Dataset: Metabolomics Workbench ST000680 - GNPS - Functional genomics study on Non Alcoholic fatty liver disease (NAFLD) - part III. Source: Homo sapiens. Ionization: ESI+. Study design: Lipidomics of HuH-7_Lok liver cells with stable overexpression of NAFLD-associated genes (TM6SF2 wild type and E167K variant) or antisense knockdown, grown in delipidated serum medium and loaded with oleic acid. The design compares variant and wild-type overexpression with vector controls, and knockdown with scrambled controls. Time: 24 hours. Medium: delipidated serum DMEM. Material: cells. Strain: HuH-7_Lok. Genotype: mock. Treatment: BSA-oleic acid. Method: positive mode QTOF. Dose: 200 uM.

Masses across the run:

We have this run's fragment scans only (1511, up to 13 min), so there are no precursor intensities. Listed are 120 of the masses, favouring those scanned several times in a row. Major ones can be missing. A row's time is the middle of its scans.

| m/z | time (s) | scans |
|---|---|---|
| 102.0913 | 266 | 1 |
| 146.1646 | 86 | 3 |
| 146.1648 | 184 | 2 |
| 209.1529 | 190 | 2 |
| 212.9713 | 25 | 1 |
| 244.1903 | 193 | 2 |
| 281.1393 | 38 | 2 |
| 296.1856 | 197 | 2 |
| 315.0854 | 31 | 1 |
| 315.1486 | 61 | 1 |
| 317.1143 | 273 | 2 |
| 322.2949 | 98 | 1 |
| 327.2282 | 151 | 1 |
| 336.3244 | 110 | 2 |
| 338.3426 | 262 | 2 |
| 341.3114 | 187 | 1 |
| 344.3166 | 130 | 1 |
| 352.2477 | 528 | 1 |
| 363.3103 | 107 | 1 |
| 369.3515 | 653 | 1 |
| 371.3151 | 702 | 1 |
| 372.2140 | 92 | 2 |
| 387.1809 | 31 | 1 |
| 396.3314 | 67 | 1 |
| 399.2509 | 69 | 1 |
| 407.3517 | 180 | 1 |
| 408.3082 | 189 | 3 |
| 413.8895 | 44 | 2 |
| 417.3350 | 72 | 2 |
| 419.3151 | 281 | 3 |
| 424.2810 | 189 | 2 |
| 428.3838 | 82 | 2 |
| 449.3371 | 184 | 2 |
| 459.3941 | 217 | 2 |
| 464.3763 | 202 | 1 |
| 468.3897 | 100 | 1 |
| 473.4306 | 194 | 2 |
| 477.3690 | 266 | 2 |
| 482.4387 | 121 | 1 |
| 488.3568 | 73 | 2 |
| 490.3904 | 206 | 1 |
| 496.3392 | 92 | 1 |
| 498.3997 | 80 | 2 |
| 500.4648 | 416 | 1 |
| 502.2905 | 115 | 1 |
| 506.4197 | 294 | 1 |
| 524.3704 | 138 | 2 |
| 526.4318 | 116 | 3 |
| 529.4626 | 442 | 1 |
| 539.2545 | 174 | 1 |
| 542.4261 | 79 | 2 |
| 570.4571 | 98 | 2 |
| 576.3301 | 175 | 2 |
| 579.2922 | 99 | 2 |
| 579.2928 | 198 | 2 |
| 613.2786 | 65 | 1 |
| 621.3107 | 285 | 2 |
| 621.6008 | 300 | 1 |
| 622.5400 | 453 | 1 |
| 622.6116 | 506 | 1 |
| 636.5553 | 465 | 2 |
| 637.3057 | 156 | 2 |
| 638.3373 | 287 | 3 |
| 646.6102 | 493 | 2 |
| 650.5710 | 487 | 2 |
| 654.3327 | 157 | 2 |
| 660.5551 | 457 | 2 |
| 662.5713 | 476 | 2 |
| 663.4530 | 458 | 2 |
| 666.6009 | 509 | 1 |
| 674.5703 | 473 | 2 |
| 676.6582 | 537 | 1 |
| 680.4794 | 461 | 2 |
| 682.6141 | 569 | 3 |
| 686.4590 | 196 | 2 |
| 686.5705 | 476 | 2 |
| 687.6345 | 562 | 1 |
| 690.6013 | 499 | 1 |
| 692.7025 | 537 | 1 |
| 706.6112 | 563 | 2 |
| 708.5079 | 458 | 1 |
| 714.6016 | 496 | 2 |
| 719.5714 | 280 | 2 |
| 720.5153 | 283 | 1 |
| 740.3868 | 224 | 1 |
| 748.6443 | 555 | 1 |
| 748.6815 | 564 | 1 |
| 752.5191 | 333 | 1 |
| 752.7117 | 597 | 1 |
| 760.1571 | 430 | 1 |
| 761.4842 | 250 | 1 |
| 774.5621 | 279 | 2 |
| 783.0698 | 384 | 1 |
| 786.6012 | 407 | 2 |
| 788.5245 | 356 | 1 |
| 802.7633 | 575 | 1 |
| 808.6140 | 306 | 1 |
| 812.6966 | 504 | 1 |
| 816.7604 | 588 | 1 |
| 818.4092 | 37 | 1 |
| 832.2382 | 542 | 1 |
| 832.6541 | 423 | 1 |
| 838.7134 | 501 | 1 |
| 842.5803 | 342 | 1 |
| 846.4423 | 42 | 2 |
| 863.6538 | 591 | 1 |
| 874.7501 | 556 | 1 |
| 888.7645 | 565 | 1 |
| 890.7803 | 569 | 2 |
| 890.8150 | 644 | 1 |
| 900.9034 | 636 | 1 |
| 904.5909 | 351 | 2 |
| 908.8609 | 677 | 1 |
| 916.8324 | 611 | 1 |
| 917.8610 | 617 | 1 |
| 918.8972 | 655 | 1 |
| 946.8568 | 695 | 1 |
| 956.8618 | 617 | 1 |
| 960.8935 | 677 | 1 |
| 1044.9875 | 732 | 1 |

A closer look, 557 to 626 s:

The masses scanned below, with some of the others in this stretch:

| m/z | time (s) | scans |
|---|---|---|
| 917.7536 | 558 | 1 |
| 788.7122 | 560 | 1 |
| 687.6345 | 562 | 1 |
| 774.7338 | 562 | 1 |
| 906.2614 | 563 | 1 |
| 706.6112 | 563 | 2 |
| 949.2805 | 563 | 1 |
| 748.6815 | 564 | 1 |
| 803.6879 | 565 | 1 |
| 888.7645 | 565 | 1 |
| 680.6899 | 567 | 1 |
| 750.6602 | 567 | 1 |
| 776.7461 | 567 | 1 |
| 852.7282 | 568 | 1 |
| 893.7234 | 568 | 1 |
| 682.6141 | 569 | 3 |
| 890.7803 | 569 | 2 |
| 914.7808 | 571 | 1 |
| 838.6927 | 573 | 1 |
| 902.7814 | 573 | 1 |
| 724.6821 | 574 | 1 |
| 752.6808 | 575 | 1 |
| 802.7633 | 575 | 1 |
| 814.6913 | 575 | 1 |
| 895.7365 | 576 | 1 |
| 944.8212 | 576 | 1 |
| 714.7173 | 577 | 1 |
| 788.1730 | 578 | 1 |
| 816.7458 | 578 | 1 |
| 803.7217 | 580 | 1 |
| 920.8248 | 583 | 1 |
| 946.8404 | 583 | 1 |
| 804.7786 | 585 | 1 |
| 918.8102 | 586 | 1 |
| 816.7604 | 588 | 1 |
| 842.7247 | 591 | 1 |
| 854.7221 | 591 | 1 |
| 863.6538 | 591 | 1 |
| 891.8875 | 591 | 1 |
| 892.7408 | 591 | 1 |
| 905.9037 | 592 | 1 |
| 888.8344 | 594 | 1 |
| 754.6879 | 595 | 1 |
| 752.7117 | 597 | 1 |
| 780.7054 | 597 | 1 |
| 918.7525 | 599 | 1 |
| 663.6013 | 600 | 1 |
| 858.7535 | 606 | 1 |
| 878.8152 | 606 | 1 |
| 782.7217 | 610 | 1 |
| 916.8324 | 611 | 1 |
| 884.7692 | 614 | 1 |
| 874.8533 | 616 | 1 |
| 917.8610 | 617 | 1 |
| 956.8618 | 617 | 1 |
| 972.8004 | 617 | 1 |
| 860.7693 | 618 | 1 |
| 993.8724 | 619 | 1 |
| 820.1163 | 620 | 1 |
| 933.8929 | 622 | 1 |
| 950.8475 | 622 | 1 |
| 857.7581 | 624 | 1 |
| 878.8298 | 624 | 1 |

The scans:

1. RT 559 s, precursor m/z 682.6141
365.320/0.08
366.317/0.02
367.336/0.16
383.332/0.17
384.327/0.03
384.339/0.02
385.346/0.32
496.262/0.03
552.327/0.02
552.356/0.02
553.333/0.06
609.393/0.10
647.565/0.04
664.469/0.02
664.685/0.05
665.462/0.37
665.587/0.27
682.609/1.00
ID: Best ion formula, uncertain: C45H80NO3+. (p = 0.80). Likely class: Steroids and steroid derivatives. This scan alone may not settle the call.
Peaks:
  365.320 = C27H41+
  366.317 = C26H40N+
  367.336 = C27H43+
  383.332 = C27H43O+
  384.327 = C26H42NO+
  385.346 = C27H45O+
  665.587 = C45H77O3+ (NH3 lost)
  682.609 = C45H80NO3+ precursor

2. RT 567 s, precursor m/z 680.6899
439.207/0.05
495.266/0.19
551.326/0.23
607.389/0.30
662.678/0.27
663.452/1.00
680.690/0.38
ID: Composition C44H90NO3+; not identified further. Much of the strong signal is not assigned to this ion.

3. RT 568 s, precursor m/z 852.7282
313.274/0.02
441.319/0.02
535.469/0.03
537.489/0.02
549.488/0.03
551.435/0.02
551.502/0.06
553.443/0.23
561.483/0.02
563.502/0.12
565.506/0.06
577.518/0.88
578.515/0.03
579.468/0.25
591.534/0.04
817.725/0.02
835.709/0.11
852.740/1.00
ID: Best ion formula, uncertain: C51H98NO8+. (p = 0.83).
Peaks:
  551.502 = C35H67O4+
  553.443 = C33H61O6+
  563.502 = C36H67O4+
  577.518 = C37H69O4+
  591.534 = C38H71O4+

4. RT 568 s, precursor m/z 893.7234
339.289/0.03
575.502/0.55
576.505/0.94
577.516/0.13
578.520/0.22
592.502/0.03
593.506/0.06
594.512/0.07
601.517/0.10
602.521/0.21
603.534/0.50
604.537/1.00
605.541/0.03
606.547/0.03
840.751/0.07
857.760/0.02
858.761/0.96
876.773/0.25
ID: Best ion formula, uncertain: C55H98NaO7+.

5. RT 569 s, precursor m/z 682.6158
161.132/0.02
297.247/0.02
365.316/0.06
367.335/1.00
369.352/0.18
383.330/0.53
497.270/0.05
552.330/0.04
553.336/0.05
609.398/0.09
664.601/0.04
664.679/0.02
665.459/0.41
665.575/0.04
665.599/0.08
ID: Probably CE 18:2;O, C45H76O3, as [M+NH4]+. (p = 0.83).
Peaks:
  367.335 = C27H43+
  369.352 = C27H45+
  383.330 = C27H43O+

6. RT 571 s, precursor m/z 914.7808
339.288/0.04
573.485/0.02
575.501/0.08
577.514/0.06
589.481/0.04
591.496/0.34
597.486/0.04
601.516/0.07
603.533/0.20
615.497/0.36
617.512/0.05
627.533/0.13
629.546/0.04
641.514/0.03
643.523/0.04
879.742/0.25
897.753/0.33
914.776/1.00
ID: Best ion formula, uncertain: C57H104NO7+.
Peaks:
  339.288 = C21H39O3+
  573.485 = C37H65O4+
  575.501 = C37H67O4+
  589.481 = C37H65O5+
  591.496 = C37H67O5+
  597.486 = C39H65O4+
  601.516 = C39H69O4+
  603.533 = C39H71O4+
  615.497 = C39H67O5+
  617.512 = C39H69O5+
  627.533 = C41H71O4+
  629.546 = C41H73O4+
  641.514 = C41H69O5+
  879.742 = C57H99O6+ (H2O + NH3 lost)
  897.753 = C57H101O7+ (NH3 lost)
  914.776 = C57H104NO7+ precursor

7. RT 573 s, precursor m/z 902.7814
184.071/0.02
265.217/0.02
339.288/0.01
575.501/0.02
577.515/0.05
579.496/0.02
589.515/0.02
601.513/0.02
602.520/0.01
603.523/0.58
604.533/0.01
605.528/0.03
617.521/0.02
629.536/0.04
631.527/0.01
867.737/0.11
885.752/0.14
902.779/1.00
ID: Best ion formula, uncertain: C56H104NO7+. (p = 0.86).
Peaks:
  265.217 = C17H29O2+
  577.515 = C37H69O4+
  579.496 = C36H67O5+
  603.523 = C38H69NO4+•
  629.536 = C37H73O7+
  885.752 = C56H101O7+ (NH3 lost)
  902.779 = C56H104NO7+ precursor

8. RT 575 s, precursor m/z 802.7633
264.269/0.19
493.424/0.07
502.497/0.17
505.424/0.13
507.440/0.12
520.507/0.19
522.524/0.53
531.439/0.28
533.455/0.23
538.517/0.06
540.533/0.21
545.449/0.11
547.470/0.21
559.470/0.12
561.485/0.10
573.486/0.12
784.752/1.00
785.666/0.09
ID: Ion C52H100NO4+, likely [M+H]+ of C52H99NO4; structure open. (p = 0.78).
Peaks:
  264.269 = C18H34N+
  493.424 = C31H57O4+
  502.497 = C34H64NO+
  505.424 = C32H57O4+
  507.440 = C32H59O4+
  520.507 = C34H66NO2+
  522.524 = C34H68NO2+
  533.455 = C34H61O4+
  538.517 = C34H68NO3+
  540.533 = C34H70NO3+
  547.470 = C35H63O4+
  561.485 = C36H65O4+
  784.752 = C52H98NO3+ (H2O lost)
Structure candidates for C52H99NO4 [M+H]+, most likely first:
  CCCCCCCCC=CCCCCCCCC(=O)OCC(NC(=O)CCCCCCCCCCCCCCC)C(O)C=CCCCCCCCCCCCCC (37%)
  CCCCCCCCC=CCCCCCCCC(=O)NC(COC(=O)CCCCCCCCCCCCCCC)C(O)C=CCCCCCCCCCCCCC (6%)
  other (57%)

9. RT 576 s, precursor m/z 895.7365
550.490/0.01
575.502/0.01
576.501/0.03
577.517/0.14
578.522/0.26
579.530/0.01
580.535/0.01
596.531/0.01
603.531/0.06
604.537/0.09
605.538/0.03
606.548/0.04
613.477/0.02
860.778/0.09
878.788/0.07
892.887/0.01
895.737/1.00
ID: Best ion formula, uncertain: C55H100NaO7+.
Peaks:
  613.477 = C37H66NaO5+
  895.737 = C55H100NaO7+ precursor

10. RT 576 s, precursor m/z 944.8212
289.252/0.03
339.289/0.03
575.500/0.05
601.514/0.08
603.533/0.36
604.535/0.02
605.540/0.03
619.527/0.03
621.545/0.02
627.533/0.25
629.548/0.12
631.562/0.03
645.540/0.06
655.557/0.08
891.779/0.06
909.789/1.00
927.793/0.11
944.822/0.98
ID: Best ion formula, uncertain: C59H110NO7+.
Peaks:
  575.500 = C37H67O4+
  603.533 = C39H71O4+
  627.533 = C41H71O4+
  629.548 = C41H73O4+
  891.779 = C59H103O5+ (2 H2O + NH3 lost)
  909.789 = C59H105O6+ (H2O + NH3 lost)
  944.822 = C59H110NO7+ precursor

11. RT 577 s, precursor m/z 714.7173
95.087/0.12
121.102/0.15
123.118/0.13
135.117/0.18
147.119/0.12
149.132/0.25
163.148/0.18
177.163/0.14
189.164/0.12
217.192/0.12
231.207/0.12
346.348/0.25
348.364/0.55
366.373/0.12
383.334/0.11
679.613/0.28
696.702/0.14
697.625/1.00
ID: Small ions: 163.148 C12H19+, 149.132 C11H17+, 135.117 C10H15+. No confident formula. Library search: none.

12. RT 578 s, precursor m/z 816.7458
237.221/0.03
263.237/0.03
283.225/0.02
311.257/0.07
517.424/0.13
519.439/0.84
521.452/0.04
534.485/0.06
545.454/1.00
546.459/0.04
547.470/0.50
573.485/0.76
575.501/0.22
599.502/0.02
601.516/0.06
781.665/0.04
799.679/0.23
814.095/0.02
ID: Best ion formula, uncertain: C52H98NO5+.
Peaks:
  311.257 = C19H35O3+
  517.424 = C33H57O4+
  519.439 = C33H59O4+
  534.485 = C34H64NO3+
  545.454 = C35H61O4+
  547.470 = C35H63O4+
  573.485 = C37H65O4+
  575.501 = C37H67O4+
  601.516 = C39H69O4+

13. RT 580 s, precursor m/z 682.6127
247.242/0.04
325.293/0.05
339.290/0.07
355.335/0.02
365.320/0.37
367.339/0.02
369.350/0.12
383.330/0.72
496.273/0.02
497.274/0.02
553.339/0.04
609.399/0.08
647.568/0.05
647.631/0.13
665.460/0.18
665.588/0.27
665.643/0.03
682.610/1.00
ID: Probably CE 18:2;O, C45H76O3, as [M+NH4]+. This scan alone may not settle the call. (p = 0.77).
Peaks:
  247.242 = C18H31+
  339.290 = C21H39O3+
  365.320 = C27H41+
  369.350 = C27H45+
  383.330 = C27H43O+
  665.588 = C45H77O3+ (NH3 lost)
  682.610 = C45H80NO3+ precursor

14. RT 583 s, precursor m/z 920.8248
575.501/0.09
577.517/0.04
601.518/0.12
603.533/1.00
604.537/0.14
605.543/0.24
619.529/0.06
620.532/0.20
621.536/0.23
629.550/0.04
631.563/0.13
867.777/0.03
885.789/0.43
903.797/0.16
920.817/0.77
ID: Neutral losses: NH3 to 903.797, H2O + NH3 to 885.789. No confident formula. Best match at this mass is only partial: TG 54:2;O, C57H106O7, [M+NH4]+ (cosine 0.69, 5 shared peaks).

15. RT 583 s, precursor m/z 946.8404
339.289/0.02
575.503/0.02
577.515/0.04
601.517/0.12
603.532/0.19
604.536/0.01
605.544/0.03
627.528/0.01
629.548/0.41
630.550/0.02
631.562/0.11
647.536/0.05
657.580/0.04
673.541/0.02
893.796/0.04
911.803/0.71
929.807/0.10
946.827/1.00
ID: Best ion formula, uncertain: C59H112NO7+.
Peaks:
  577.515 = C37H69O4+
  601.517 = C39H69O4+
  603.532 = C39H71O4+
  629.548 = C41H73O4+
  631.562 = C41H75O4+
  657.580 = C43H77O4+
  893.796 = C59H105O5+ (2 H2O + NH3 lost)
  911.803 = C59H107O6+ (H2O + NH3 lost)

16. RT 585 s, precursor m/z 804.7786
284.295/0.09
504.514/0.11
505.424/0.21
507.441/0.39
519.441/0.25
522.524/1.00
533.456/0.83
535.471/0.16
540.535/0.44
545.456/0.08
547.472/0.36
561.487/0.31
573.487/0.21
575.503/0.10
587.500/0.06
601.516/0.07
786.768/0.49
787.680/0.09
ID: Best ion formula, uncertain: C52H102NO4+. (p = 0.53).
Peaks:
  284.295 = C18H38NO+
  504.514 = C34H66NO+
  507.441 = C32H59O4+
  522.524 = C34H68NO2+
  535.471 = C34H63O4+
  540.535 = C34H70NO3+
  786.768 = C52H100NO3+ (H2O lost)
Structure candidates for C52H101NO4 [M+H]+, most likely first:
  CCCCCCCCC=CCCCCCCCC(=O)OCC(NC(=O)CCCCCCCCCCCCCCC)C(O)CCCCCCCCCCCCCCC (in silico) (14%)
  other (86%)

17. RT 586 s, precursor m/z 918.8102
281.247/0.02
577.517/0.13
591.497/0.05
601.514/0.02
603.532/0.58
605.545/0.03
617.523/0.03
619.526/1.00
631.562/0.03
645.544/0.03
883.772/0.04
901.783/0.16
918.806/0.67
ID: Best ion formula, uncertain: C57H108NO7+.
Peaks:
  577.517 = C37H69O4+
  591.497 = C37H67O5+
  603.532 = C39H71O4+
  619.526 = C39H71O5+
  901.783 = C57H105O7+ (NH3 lost)
  918.806 = C57H108NO7+ precursor

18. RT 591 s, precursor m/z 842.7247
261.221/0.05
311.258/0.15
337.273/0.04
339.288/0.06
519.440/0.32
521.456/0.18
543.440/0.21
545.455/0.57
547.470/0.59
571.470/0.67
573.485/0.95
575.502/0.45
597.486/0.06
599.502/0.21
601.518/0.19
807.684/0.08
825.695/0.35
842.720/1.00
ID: Lipid: TG 50:5 (C53H92O6, [M+NH4]+). Sum composition; the individual chains are not resolved.
Peaks:
  261.221 = C18H29O+
  311.258 = C19H35O3+
  337.273 = C21H37O3+
  339.288 = C21H39O3+
  519.440 = C33H59O4+
  521.456 = C33H61O4+
  543.440 = C35H59O4+
  545.455 = C35H61O4+
  547.470 = C35H63O4+
  571.470 = C37H63O4+
  573.485 = C37H65O4+
  575.502 = C37H67O4+
  597.486 = C39H65O4+
  599.502 = C39H67O4+
  601.518 = C39H69O4+
  807.684 = C53H91O5+ (H2O + NH3 lost)
  825.695 = C53H93O6+ (NH3 lost)
  842.720 = C53H96NO6+ precursor

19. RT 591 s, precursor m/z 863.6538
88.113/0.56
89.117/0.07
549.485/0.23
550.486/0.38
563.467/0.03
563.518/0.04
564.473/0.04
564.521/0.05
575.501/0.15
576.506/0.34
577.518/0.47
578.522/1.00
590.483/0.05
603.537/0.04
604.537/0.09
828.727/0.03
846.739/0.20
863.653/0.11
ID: Comes out with scan 18, and the two masses fit one molecule, C53H92O6, as [M+NH4]+ there and [M+K]+ here. That would make the ion C53H92KO6+.

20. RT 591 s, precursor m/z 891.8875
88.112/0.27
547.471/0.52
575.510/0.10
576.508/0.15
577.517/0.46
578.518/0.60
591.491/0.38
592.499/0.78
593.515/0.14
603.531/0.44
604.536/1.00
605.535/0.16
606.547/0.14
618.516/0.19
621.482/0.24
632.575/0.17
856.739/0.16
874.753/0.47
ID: Small ions: 88.112 C5H14N+. No confident formula. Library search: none.

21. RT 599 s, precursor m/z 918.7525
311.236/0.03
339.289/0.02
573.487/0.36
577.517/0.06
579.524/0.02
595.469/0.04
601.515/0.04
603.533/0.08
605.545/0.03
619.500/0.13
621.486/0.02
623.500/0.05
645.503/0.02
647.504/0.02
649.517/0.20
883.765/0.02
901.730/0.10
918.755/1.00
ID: Ion C59H100NO6+, likely [M+NH4]+ of C59H96O6; structure open. (p = 0.89). Likely class: Glycerolipids.
Peaks:
  311.236 = C22H31O+
  339.289 = C21H39O3+
  573.487 = C37H65O4+
  577.517 = C37H69O4+
  595.469 = C39H63O4+
  601.515 = C39H69O4+
  603.533 = C39H71O4+
  621.486 = C41H65O4+
  623.500 = C41H67O4+
  647.504 = C43H67O4+
  649.517 = C43H69O4+
  901.730 = C59H97O6+ (NH3 lost)
  918.755 = C59H100NO6+ precursor

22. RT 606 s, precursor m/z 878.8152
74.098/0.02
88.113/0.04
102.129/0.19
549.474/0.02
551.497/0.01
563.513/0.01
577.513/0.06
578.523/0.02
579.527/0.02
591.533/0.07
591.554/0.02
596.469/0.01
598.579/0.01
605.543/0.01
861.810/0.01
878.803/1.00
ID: Best ion formula, uncertain: C55H108NO6+. (p = 0.81).
Peaks:
  591.533 = C38H71O4+
  598.579 = C37H76NO4+

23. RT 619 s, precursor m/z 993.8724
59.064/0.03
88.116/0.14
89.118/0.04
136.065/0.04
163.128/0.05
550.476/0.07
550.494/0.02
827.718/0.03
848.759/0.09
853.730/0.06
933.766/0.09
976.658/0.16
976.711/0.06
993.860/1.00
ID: Best ion formula, uncertain: C64H114NO6+. The selected precursor is its M+1 isotope peak.

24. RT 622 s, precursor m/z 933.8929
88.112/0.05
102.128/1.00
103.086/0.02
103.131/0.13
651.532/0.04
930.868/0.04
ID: Small ions: 102.128 C6H16N+, 88.112 C5H14N+. No confident formula. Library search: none.

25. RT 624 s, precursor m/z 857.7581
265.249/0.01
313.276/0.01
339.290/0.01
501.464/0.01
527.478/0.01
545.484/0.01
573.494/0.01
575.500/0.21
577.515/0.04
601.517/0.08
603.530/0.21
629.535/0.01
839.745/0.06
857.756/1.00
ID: Composition C55H101O6+; not identified further. (p = 0.99).
Peaks:
  575.500 = C37H67O4+
  577.515 = C37H69O4+
  601.517 = C39H69O4+
  839.745 = C55H99O5+ (H2O lost)
  857.756 = C55H101O6+ precursor

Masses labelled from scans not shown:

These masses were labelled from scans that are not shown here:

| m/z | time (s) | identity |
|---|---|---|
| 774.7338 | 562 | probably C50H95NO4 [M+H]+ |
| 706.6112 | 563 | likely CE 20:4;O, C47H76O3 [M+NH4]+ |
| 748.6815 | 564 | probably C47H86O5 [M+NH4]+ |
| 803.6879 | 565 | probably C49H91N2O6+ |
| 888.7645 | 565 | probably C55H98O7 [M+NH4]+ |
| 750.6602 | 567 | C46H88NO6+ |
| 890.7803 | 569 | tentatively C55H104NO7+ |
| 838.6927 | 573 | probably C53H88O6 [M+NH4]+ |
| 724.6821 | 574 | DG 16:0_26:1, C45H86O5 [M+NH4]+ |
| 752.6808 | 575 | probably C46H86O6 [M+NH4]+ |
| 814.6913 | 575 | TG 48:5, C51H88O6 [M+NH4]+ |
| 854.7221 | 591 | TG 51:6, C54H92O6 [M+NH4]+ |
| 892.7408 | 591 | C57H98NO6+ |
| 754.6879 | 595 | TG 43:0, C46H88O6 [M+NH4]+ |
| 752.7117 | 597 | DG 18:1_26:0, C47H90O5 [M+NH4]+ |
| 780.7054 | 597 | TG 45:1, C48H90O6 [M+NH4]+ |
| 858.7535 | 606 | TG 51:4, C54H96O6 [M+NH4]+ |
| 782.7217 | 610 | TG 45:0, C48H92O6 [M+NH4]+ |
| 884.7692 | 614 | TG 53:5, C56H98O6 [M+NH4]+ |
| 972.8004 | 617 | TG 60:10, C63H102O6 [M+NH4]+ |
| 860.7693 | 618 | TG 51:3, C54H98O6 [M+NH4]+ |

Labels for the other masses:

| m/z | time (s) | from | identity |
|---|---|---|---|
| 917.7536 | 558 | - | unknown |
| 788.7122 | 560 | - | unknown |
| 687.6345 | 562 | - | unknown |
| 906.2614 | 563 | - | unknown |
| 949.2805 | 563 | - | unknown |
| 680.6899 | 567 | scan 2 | probably C44H90NO3+ (the spectrum may be mixed) |
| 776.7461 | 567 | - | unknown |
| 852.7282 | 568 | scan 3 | tentatively C51H98NO8+ |
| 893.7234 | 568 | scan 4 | tentatively C55H98NaO7+ |
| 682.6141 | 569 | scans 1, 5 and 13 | likely CE 18:2;O, C45H76O3 [M+NH4]+ |
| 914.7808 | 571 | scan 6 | tentatively C57H104NO7+ |
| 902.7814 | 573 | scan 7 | tentatively C56H104NO7+ |
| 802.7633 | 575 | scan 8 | probably C52H99NO4 [M+H]+ |
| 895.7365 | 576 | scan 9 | tentatively C55H100NaO7+ |
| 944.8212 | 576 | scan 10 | tentatively C59H110NO7+ |
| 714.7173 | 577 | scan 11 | unknown |
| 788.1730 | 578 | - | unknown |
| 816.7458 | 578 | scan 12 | tentatively C52H98NO5+ |
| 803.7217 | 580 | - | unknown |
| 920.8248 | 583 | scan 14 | unknown |
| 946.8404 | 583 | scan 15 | tentatively C59H112NO7+ |
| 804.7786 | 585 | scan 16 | tentatively C52H102NO4+ |
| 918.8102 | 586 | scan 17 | tentatively C57H108NO7+ |
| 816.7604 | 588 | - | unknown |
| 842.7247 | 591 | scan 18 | TG 50:5, C53H92O6 [M+NH4]+ |
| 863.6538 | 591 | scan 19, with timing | probably [M+K]+ of the molecule that gives 842.7247 (TG 50:5) |
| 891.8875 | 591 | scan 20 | unknown |
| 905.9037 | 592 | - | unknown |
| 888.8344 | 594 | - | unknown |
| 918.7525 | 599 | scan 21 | probably C59H96O6 [M+NH4]+ |
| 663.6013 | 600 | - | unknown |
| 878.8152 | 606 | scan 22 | tentatively C55H108NO6+ |
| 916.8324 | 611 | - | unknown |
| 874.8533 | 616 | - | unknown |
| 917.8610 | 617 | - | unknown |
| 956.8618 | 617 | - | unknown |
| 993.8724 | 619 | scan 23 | perhaps an isotope peak of C64H114NO6+ |
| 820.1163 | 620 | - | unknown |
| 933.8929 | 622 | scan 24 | unknown |
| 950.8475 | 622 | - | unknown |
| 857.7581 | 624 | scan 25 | C55H101O6+ |
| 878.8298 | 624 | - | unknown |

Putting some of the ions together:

- At 591 s, 2 masses probably come from one molecule, TG 50:5 (C53H92O6): 842.7247 [M+NH4]+ and 863.6538 [M+K]+.